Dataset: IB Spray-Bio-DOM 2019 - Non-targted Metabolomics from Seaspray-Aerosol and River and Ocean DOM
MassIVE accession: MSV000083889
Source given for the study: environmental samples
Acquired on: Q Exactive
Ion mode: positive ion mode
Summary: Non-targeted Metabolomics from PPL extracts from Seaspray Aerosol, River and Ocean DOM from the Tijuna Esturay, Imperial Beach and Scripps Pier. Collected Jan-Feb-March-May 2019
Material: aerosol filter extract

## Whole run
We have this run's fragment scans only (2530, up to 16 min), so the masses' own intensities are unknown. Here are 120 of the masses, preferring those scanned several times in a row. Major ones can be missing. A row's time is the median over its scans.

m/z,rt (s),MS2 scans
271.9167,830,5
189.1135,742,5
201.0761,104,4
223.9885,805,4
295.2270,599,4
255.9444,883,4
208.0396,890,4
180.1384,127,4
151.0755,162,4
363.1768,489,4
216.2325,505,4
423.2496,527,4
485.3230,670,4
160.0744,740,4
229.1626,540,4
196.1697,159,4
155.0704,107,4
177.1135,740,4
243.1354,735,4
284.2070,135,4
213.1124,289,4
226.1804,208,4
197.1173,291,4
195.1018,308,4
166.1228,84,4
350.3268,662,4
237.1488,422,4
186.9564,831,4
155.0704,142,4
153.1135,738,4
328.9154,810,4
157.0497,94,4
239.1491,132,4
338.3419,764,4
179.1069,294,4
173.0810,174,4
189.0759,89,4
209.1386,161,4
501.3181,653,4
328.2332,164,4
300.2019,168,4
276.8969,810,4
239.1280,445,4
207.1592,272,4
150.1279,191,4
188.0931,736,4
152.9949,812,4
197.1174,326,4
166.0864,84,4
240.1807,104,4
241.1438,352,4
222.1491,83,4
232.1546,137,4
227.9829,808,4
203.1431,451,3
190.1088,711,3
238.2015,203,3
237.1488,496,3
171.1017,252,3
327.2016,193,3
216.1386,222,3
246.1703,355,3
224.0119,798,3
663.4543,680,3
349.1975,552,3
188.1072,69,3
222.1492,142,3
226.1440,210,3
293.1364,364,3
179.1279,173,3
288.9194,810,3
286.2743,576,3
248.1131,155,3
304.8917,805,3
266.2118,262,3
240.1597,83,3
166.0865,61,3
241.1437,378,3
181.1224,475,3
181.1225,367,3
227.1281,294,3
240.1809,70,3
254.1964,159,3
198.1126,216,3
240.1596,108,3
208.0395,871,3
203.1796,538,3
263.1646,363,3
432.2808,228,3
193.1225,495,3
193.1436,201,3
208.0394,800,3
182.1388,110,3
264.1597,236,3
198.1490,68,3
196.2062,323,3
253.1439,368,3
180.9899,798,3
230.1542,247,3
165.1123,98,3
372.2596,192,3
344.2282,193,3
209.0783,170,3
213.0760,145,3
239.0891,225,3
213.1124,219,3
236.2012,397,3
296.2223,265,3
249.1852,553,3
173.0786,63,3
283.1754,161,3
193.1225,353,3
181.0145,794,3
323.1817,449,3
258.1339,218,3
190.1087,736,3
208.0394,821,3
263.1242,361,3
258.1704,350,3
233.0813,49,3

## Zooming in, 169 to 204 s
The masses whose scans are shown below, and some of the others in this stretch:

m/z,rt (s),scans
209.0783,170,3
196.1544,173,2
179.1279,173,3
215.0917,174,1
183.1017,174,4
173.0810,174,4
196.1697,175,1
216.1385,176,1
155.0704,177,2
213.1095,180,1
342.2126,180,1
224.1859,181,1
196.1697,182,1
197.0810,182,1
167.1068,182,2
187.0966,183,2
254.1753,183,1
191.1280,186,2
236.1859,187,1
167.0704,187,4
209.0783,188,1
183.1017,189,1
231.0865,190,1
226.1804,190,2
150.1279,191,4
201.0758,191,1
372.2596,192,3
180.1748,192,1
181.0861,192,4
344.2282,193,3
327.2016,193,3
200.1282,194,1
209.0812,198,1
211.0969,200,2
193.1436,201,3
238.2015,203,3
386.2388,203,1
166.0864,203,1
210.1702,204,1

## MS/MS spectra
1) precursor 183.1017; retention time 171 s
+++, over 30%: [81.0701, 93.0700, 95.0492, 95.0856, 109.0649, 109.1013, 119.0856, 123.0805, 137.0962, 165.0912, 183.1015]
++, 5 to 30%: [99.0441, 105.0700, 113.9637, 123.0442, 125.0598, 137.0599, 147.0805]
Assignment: Ion formula C10H15O3+; adduct and structure open.
Peaks: 81.0701 C6H9+ | 93.0700 C7H9+ loss of C3H6O3 | 95.0492 C6H7O+ loss of C4H8O2 | 95.0856 C7H11+ loss of C3H4O3 | 99.0441 C5H7O2+ loss of C5H8O | 105.0700 C8H9+ loss of C2H6O3 | 109.0649 C7H9O+ loss of C3H6O2 | 109.1013 C8H13+ loss of C2H2O3 | 119.0856 C9H11+ loss of CH2O2 + H2O | 123.0442 C7H7O2+ loss of C3H8O | 125.0598 C7H9O2+ loss of C3H6O | 137.0599 C8H9O2+ loss of C2H6O | 137.0962 C9H13O+ loss of CH2O2 | 147.0805 C10H11O+ loss of 2 H2O | 165.0912 C10H13O2+ loss of H2O | 183.1015 C10H15O3+ (precursor)

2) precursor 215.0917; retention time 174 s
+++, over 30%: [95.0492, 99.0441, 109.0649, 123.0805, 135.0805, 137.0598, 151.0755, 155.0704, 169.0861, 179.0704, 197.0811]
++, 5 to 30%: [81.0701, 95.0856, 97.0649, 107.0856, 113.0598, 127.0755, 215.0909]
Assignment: Likely formula C10H14O5 ([M+H]+, ion C10H15O5+).
Peaks: 81.0701 C6H9+ | 95.0492 C6H7O+ | 95.0856 C7H11+ | 97.0649 C6H9O+ | 99.0441 C5H7O2+ | 107.0856 C8H11+ | 109.0649 C7H9O+ | 113.0598 C6H9O2+ | 127.0755 C7H11O2+ loss of C3H4O3 | 135.0805 C9H11O+ loss of CH4O4 | 137.0598 C8H9O2+ loss of C2H6O3 | 151.0755 C9H11O2+ loss of CH2O2 + H2O | 155.0704 C8H11O3+ loss of C2H4O2 | 169.0861 C9H13O3+ loss of CH2O2 | 179.0704 C10H11O3+ loss of 2 H2O | 197.0811 C10H13O4+ loss of H2O | 215.0909 C10H15O5+ (precursor)

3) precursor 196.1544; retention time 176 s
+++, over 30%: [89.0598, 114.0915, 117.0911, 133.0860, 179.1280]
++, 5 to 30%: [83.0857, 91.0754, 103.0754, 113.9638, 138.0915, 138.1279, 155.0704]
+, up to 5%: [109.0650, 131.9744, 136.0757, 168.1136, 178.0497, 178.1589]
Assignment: Ion formula C8H22NO4+; adduct and structure open.
Peaks: 83.0857 C6H11+ | 89.0598 C4H9O2+ | 91.0754 C4H11O2+ | 103.0754 C5H11O2+ | 117.0911 C6H13O2+ | 179.1280 C8H19O4+ loss of NH3

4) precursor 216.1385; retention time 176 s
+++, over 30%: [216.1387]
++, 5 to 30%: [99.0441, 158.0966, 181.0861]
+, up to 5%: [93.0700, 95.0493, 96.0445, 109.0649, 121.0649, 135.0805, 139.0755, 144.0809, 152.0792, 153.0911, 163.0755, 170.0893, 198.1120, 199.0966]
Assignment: Likely formula C14H17NO ([M+H]+, ion C14H18NO+).
Peaks: 93.0700 C7H9+ | 95.0493 C6H7O+ | 96.0445 C5H6NO+ | 109.0649 C7H9O+ | 121.0649 C8H9O+ loss of C6H9N | 135.0805 C9H11O+ loss of C5H7N | 144.0809 C10H10N+ loss of C4H8O | 158.0966 C11H12N+ loss of C3H6O | 216.1387 C14H18NO+ (precursor)

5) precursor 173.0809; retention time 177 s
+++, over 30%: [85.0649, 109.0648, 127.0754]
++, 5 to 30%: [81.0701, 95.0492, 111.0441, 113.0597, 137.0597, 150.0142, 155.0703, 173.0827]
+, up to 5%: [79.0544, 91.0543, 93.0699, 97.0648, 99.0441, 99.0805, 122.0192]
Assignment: Likely formula C8H12O4 ([M+H]+, ion C8H13O4+).
Peaks: 79.0544 C6H7+ loss of C2H6O4 | 81.0701 C6H9+ loss of C2H4O4 | 85.0649 C5H9O+ loss of C3H4O3 | 95.0492 C6H7O+ loss of C2H6O3 | 109.0648 C7H9O+ loss of CH2O2 + H2O | 111.0441 C6H7O2+ loss of C2H6O2 | 113.0597 C6H9O2+ loss of C2H4O2 | 127.0754 C7H11O2+ loss of CH2O2 | 137.0597 C8H9O2+ loss of 2 H2O | 155.0703 C8H11O3+ loss of H2O | 173.0827 C8H13O4+ (precursor)

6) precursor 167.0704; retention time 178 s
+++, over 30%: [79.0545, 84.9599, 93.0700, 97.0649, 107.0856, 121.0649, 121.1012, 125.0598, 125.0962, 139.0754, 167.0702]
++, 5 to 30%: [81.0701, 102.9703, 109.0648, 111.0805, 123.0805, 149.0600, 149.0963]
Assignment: Ion formula C9H11O3+; adduct and structure open.
Peaks: 79.0545 C6H7+ loss of C3H4O3 | 81.0701 C6H9+ loss of C3H2O3 | 93.0700 C7H9+ loss of C2H2O3 | 97.0649 C6H9O+ loss of C3H2O2 | 109.0648 C7H9O+ loss of C2H2O2 | 111.0805 C7H11O+ loss of C2O2 | 121.0649 C8H9O+ loss of CH2O2 | 125.0598 C7H9O2+ loss of C2H2O | 139.0754 C8H11O2+ loss of CO | 149.0600 C9H9O2+ loss of H2O | 167.0702 C9H11O3+ (precursor)

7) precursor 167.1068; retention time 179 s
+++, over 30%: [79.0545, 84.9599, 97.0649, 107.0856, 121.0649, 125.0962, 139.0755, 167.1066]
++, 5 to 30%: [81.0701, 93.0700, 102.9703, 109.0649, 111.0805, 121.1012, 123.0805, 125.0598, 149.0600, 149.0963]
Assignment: Ion formula C10H15O2+; adduct and structure open.
Peaks: 79.0545 C6H7+ loss of C4H8O2 | 81.0701 C6H9+ loss of C4H6O2 | 93.0700 C7H9+ loss of C3H6O2 | 97.0649 C6H9O+ loss of C4H6O | 107.0856 C8H11+ loss of C2H4O2 | 109.0649 C7H9O+ loss of C3H6O | 111.0805 C7H11O+ loss of C3H4O | 121.0649 C8H9O+ loss of C2H6O | 125.0598 C7H9O2+ loss of C3H6 | 125.0962 C8H13O+ loss of C2H2O | 139.0755 C8H11O2+ loss of C2H4 | 149.0963 C10H13O+ loss of H2O | 167.1066 C10H15O2+ (precursor)

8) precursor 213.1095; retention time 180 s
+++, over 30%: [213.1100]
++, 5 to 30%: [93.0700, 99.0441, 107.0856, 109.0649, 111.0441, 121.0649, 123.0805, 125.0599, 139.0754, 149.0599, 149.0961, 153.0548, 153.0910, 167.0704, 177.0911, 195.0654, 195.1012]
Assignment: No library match. Formula: undetermined. Fragments with one fitting formula: 167.0704 C9H11O3+, 153.0548 C8H9O3+, 139.0754 C8H11O2+.

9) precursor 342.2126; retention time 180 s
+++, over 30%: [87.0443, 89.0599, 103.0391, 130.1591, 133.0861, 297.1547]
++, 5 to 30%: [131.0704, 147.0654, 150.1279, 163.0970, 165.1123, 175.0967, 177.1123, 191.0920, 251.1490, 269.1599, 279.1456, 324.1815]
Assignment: Ion formula C14H32NO8+; adduct and structure open.
Peaks: 87.0443 C4H7O2+ | 89.0599 C4H9O2+ | 103.0391 C4H7O3+ | 131.0704 C6H11O3+ | 147.0654 C6H11O4+ | 150.1279 C10H16N+ | 163.0970 C7H15O4+ | 165.1123 C7H17O4+ | 175.0967 C8H15O4+ | 177.1123 C8H17O4+ | 251.1490 C11H23O6+ loss of C3H9NO2 | 269.1599 C11H25O7+ loss of C3H7NO | 297.1547 C12H25O8+ loss of C2H7N

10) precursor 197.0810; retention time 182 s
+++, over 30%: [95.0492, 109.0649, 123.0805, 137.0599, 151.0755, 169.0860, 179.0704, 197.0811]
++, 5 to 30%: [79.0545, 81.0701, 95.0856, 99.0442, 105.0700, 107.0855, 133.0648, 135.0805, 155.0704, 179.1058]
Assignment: Ion formula C10H13O4+; adduct and structure open.
Peaks: 79.0545 C6H7+ | 81.0701 C6H9+ | 95.0492 C6H7O+ | 95.0856 C7H11+ | 99.0442 C5H7O2+ loss of C5H6O2 | 105.0700 C8H9+ loss of C2H4O4 | 107.0855 C8H11+ loss of C2H2O4 | 109.0649 C7H9O+ loss of C3H4O3 | 133.0648 C9H9O+ loss of CH2O2 + H2O | 135.0805 C9H11O+ loss of CH2O3 | 137.0599 C8H9O2+ loss of C2H4O2 | 151.0755 C9H11O2+ loss of CH2O2 | 155.0704 C8H11O3+ loss of C2H2O | 169.0860 C9H13O3+ loss of CO | 179.0704 C10H11O3+ loss of H2O | 197.0811 C10H13O4+ (precursor)

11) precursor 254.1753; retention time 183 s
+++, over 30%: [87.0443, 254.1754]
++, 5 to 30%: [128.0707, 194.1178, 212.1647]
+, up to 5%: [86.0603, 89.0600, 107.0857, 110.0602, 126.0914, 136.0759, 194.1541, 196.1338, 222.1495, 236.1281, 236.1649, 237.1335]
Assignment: Likely formula C14H23NO3 ([M+H]+, ion C14H24NO3+).
Peaks: 87.0443 C4H7O2+ | 110.0602 C6H8NO+ | 128.0707 C6H10NO2+ | 194.1178 C11H16NO2+ loss of C3H8O | 194.1541 C12H20NO+ loss of C2H4O2 | 212.1647 C12H22NO2+ loss of C2H2O | 236.1649 C14H22NO2+ loss of H2O | 254.1754 C14H24NO3+ (precursor)

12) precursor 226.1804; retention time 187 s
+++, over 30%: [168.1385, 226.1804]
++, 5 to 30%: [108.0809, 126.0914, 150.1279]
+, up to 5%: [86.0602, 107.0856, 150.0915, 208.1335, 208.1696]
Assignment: Likely formula C13H23NO2 ([M+H]+, ion C13H24NO2+).
Peaks: 108.0809 C7H10N+ | 126.0914 C7H12NO+ | 150.1279 C10H16N+ loss of C3H8O2 | 168.1385 C10H18NO+ loss of C3H6O | 226.1804 C13H24NO2+ (precursor)

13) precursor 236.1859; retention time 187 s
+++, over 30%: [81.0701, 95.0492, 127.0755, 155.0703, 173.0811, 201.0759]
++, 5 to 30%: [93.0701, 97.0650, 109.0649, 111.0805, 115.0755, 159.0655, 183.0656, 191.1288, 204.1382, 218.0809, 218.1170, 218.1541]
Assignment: Ion formula probably C11H26NO4+.
Peaks: 81.0701 C6H9+ | 93.0701 C7H9+ | 95.0492 C6H7O+ | 97.0650 C6H9O+ | 109.0649 C7H9O+ | 111.0805 C7H11O+ | 115.0755 C6H11O2+ | 127.0755 C7H11O2+ | 191.1288 C9H19O4+ loss of C2H7N

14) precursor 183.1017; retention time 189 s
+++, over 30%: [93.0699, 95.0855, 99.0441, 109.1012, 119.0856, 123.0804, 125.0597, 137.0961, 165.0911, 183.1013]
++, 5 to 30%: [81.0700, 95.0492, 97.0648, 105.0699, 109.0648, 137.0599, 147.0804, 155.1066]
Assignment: Ion formula C10H15O3+; adduct and structure open.
Peaks: 81.0700 C6H9+ | 93.0699 C7H9+ loss of C3H6O3 | 95.0492 C6H7O+ loss of C4H8O2 | 95.0855 C7H11+ loss of C3H4O3 | 97.0648 C6H9O+ loss of C4H6O2 | 99.0441 C5H7O2+ loss of C5H8O | 105.0699 C8H9+ loss of C2H6O3 | 109.0648 C7H9O+ loss of C3H6O2 | 109.1012 C8H13+ loss of C2H2O3 | 119.0856 C9H11+ loss of CH2O2 + H2O | 125.0597 C7H9O2+ loss of C3H6O | 137.0599 C8H9O2+ loss of C2H6O | 137.0961 C9H13O+ loss of CH2O2 | 147.0804 C10H11O+ loss of 2 H2O | 155.1066 C9H15O2+ loss of CO | 165.0911 C10H13O2+ loss of H2O | 183.1013 C10H15O3+ (precursor)

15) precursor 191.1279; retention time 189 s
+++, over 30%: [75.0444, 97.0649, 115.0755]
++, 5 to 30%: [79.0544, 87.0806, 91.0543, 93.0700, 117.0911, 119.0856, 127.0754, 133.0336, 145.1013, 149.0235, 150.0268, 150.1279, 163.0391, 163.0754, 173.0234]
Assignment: Ion formula C9H19O4+; adduct and structure open.
Peaks: 75.0444 C3H7O2+ | 79.0544 C6H7+ | 87.0806 C5H11O+ | 91.0543 C7H7+ | 93.0700 C7H9+ | 97.0649 C6H9O+ | 115.0755 C6H11O2+ loss of C3H8O2 | 117.0911 C6H13O2+ loss of C3H6O2 | 119.0856 C9H11+ | 127.0754 C7H11O2+

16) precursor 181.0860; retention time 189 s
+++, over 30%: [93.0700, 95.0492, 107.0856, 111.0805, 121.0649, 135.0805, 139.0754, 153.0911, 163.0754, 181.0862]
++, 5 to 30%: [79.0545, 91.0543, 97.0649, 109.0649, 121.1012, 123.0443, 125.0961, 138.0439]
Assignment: Ion formula C10H13O3+; adduct and structure open.
Peaks: 79.0545 C6H7+ | 91.0543 C7H7+ loss of C3H6O3 | 93.0700 C7H9+ loss of C3H4O3 | 95.0492 C6H7O+ loss of C4H6O2 | 97.0649 C6H9O+ loss of C4H4O2 | 107.0856 C8H11+ loss of C2H2O3 | 109.0649 C7H9O+ loss of C3H4O2 | 111.0805 C7H11O+ loss of C3H2O2 | 121.0649 C8H9O+ loss of C2H4O2 | 123.0443 C7H7O2+ loss of C3H6O | 125.0961 C8H13O+ loss of C2O2 | 135.0805 C9H11O+ loss of CH2O2 | 139.0754 C8H11O2+ loss of C2H2O | 153.0911 C9H13O2+ loss of CO | 163.0754 C10H11O2+ loss of H2O | 181.0862 C10H13O3+ (precursor)

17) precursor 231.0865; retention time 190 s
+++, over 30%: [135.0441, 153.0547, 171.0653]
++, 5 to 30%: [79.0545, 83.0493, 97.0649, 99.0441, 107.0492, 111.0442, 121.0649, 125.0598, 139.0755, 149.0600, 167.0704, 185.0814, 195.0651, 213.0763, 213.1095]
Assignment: Likely formula C10H14O6 ([M+H]+, ion C10H15O6+).
Peaks: 79.0545 C6H7+ | 83.0493 C5H7O+ | 97.0649 C6H9O+ | 99.0441 C5H7O2+ | 107.0492 C7H7O+ | 111.0442 C6H7O2+ | 121.0649 C8H9O+ | 125.0598 C7H9O2+ | 135.0441 C8H7O2+ | 139.0755 C8H11O2+ loss of C2H4O4 | 149.0600 C9H9O2+ | 153.0547 C8H9O3+ loss of C2H6O3 | 167.0704 C9H11O3+ loss of CH2O2 + H2O | 171.0653 C8H11O4+ loss of C2H4O2 | 185.0814 C9H13O4+ loss of CH2O2 | 195.0651 C10H11O4+ loss of 2 H2O | 213.0763 C10H13O5+ loss of H2O

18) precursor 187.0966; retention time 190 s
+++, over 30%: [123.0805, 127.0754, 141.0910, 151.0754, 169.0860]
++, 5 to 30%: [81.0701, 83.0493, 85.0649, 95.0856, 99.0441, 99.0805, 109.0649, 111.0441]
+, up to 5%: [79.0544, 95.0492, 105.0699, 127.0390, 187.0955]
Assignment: Likely formula C9H14O4 ([M+H]+, ion C9H15O4+).
Peaks: 79.0544 C6H7+ | 81.0701 C6H9+ | 83.0493 C5H7O+ | 85.0649 C5H9O+ | 95.0492 C6H7O+ loss of C3H8O3 | 95.0856 C7H11+ loss of C2H4O4 | 99.0441 C5H7O2+ loss of C4H8O2 | 99.0805 C6H11O+ loss of C3H4O3 | 105.0699 C8H9+ | 109.0649 C7H9O+ loss of C2H6O3 | 111.0441 C6H7O2+ loss of C3H8O2 | 127.0754 C7H11O2+ loss of C2H4O2 | 141.0910 C8H13O2+ loss of CH2O2 | 151.0754 C9H11O2+ loss of 2 H2O | 169.0860 C9H13O3+ loss of H2O | 187.0955 C9H15O4+ (precursor)

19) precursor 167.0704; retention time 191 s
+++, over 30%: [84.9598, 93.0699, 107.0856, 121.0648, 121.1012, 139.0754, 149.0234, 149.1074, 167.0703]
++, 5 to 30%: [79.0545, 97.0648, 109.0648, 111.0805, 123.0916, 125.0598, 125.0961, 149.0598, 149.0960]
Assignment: Ion formula C9H11O3+; adduct and structure open.
Peaks: 79.0545 C6H7+ loss of C3H4O3 | 93.0699 C7H9+ loss of C2H2O3 | 97.0648 C6H9O+ loss of C3H2O2 | 109.0648 C7H9O+ loss of C2H2O2 | 111.0805 C7H11O+ loss of C2O2 | 121.0648 C8H9O+ loss of CH2O2 | 125.0598 C7H9O2+ loss of C2H2O | 139.0754 C8H11O2+ loss of CO | 149.0598 C9H9O2+ loss of H2O | 167.0703 C9H11O3+ (precursor)

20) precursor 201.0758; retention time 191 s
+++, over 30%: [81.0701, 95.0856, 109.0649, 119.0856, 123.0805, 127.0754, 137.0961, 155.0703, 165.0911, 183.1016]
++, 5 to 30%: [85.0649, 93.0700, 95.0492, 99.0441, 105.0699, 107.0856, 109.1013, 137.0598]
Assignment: Ion formula C9H13O5+; adduct and structure open.
Peaks: 81.0701 C6H9+ | 85.0649 C5H9O+ | 93.0700 C7H9+ | 95.0492 C6H7O+ | 95.0856 C7H11+ | 99.0441 C5H7O2+ | 105.0699 C8H9+ loss of CH4O5 | 109.0649 C7H9O+ loss of C2H4O4 | 127.0754 C7H11O2+ loss of C2H2O3 | 137.0598 C8H9O2+ loss of CH2O2 + H2O | 155.0703 C8H11O3+ loss of CH2O2

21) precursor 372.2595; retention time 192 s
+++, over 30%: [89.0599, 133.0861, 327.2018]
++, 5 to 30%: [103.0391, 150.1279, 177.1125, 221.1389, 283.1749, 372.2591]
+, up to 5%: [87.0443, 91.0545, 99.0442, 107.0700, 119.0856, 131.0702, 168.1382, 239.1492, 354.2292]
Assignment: Likely formula C16H34O8 ([M+NH4]+, ion C16H38NO8+).
Structure candidates for C16H34O8 [M+NH4]+, most likely first: CCOCCOCCOCCOCCOCCOCCOCCO (20%) | none of these (80%)
Peaks: 87.0443 C4H7O2+ | 89.0599 C4H9O2+ | 91.0545 C7H7+ | 103.0391 C4H7O3+ | 150.1279 C10H16N+ | 177.1125 C8H17O4+ | 239.1492 C10H23O6+ | 283.1749 C12H27O7+ loss of C4H11NO | 327.2018 C14H31O8+ loss of C2H7N | 372.2591 C16H38NO8+ (precursor)

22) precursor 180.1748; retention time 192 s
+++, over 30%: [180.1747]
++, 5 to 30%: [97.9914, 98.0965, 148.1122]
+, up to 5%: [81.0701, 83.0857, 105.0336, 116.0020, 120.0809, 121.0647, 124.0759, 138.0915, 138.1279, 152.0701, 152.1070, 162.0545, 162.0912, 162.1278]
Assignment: Likely formula C12H21N ([M+H]+, ion C12H22N+).
Peaks: 81.0701 C6H9+ loss of C6H13N | 83.0857 C6H11+ loss of C6H11N | 98.0965 C6H12N+ loss of C6H10 | 138.1279 C9H16N+ loss of C3H6 | 180.1747 C12H22N+ (precursor)

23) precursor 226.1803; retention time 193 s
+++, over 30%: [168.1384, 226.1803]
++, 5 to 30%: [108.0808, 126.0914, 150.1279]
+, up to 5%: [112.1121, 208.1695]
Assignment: Likely formula C13H23NO2 ([M+H]+, ion C13H24NO2+).
Peaks: 108.0808 C7H10N+ | 112.1121 C7H14N+ | 126.0914 C7H12NO+ | 150.1279 C10H16N+ loss of C3H8O2 | 168.1384 C10H18NO+ loss of C3H6O | 226.1803 C13H24NO2+ (precursor)

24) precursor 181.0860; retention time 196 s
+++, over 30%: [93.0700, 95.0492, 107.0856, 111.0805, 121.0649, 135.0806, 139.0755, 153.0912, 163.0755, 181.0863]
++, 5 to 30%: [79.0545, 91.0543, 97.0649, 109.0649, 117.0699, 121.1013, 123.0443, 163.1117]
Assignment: Ion formula C10H13O3+; adduct and structure open.
Peaks: 79.0545 C6H7+ | 91.0543 C7H7+ loss of C3H6O3 | 93.0700 C7H9+ loss of C3H4O3 | 95.0492 C6H7O+ loss of C4H6O2 | 97.0649 C6H9O+ loss of C4H4O2 | 107.0856 C8H11+ loss of C2H2O3 | 109.0649 C7H9O+ loss of C3H4O2 | 111.0805 C7H11O+ loss of C3H2O2 | 117.0699 C9H9+ loss of CH2O2 + H2O | 121.0649 C8H9O+ loss of C2H4O2 | 123.0443 C7H7O2+ loss of C3H6O | 135.0806 C9H11O+ loss of CH2O2 | 139.0755 C8H11O2+ loss of C2H2O | 153.0912 C9H13O2+ loss of CO | 163.0755 C10H11O2+ loss of H2O | 181.0863 C10H13O3+ (precursor)

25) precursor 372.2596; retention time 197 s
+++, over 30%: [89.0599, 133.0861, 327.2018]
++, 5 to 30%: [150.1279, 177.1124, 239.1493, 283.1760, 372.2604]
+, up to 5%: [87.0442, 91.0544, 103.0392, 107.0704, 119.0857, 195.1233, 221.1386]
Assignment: Likely formula C16H34O8 ([M+NH4]+, ion C16H38NO8+). Class: Organooxygen compounds.
Structure candidates for C16H34O8 [M+NH4]+, most likely first: CCOCCOCCOCCOCCOCCOCCOCCO (20%) | none of these (80%)
Peaks: 89.0599 C4H9O2+ | 103.0392 C4H7O3+ | 150.1279 C10H16N+ | 177.1124 C8H17O4+ | 239.1493 C10H23O6+ | 283.1760 C12H27O7+ loss of C4H11NO | 327.2018 C14H31O8+ loss of C2H7N | 372.2604 C16H38NO8+ (precursor)

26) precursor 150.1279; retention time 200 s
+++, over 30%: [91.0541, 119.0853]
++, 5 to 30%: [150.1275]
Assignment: Ion formula C10H16N+; adduct and structure open.
Peaks: 91.0541 C7H7+ loss of C3H9N | 119.0853 C9H11+ loss of CH5N | 150.1275 C10H16N+ (precursor)

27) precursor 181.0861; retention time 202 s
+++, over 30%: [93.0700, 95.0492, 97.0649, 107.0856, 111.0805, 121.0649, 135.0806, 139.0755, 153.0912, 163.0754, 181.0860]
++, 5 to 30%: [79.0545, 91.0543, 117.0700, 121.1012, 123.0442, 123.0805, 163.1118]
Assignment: Ion formula C10H13O3+; adduct and structure open.
Peaks: 79.0545 C6H7+ | 91.0543 C7H7+ loss of C3H6O3 | 93.0700 C7H9+ loss of C3H4O3 | 95.0492 C6H7O+ loss of C4H6O2 | 97.0649 C6H9O+ loss of C4H4O2 | 107.0856 C8H11+ loss of C2H2O3 | 111.0805 C7H11O+ loss of C3H2O2 | 117.0700 C9H9+ loss of CH2O2 + H2O | 121.0649 C8H9O+ loss of C2H4O2 | 123.0442 C7H7O2+ loss of C3H6O | 135.0806 C9H11O+ loss of CH2O2 | 139.0755 C8H11O2+ loss of C2H2O | 153.0912 C9H13O2+ loss of CO | 163.0754 C10H11O2+ loss of H2O | 181.0860 C10H13O3+ (precursor)

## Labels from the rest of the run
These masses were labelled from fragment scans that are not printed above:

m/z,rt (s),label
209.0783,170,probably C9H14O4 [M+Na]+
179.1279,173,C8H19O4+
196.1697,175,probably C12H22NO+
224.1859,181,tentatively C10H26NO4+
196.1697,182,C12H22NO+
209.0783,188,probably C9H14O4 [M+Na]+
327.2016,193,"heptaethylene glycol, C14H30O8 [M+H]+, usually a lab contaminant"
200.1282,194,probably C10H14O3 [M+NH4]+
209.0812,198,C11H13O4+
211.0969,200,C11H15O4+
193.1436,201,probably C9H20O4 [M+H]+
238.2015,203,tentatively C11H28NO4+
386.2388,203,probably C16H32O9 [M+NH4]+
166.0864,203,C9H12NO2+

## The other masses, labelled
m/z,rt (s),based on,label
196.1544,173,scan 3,C8H22NO4+
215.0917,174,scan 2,probably C10H14O5 [M+H]+
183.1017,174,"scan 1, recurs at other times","C10H15O3+ (perhaps background, or a peak's tail)"
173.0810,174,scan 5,probably C8H12O4 [M+H]+
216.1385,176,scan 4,probably C14H17NO [M+H]+
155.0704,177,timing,probably [M+H-H2O]+ of the molecule that gives 173.0810 (C8H12O4)
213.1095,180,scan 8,unassigned
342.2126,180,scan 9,C14H32NO8+
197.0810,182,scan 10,C10H13O4+
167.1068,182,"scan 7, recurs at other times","C10H15O2+ (perhaps background, or a peak's tail)"
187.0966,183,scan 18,probably C9H14O4 [M+H]+
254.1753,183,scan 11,probably C14H23NO3 [M+H]+
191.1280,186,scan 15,C9H19O4+
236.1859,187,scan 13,tentatively C11H26NO4+
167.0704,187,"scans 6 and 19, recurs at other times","C9H11O3+ (perhaps background, or a peak's tail)"
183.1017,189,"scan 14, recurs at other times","C10H15O3+ (perhaps background, or a peak's tail)"
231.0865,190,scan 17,probably C10H14O6 [M+H]+
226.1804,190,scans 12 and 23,probably C13H23NO2 [M+H]+
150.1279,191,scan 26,C10H16N+
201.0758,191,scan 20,C9H13O5+
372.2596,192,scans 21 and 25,"probably C16H34O8 [M+NH4]+, in a PEG-type series, so probably a contaminant"
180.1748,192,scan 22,probably C12H21N [M+H]+
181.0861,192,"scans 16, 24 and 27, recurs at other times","C10H13O3+ (perhaps background, or a peak's tail)"
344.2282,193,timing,"probably [M+NH4]+ of the molecule that gives 327.2016 (heptaethylene glycol), usually a lab contaminant"
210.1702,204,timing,probably [M+NH4]+ of the molecule that gives 193.1436 (C9H20O4)

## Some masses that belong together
- At 174 s, 2 masses probably come from one molecule, C8H12O4: 173.0810 [M+H]+ and 155.0704 [M+H-H2O]+.
- At 193 s, 2 masses probably come from one molecule, heptaethylene glycol (C14H30O8), usually a lab contaminant: 327.2016 [M+H]+ and 344.2282 [M+NH4]+.
- At 201 s, 2 masses probably come from one molecule, C9H20O4: 193.1436 [M+H]+ and 210.1702 [M+NH4]+.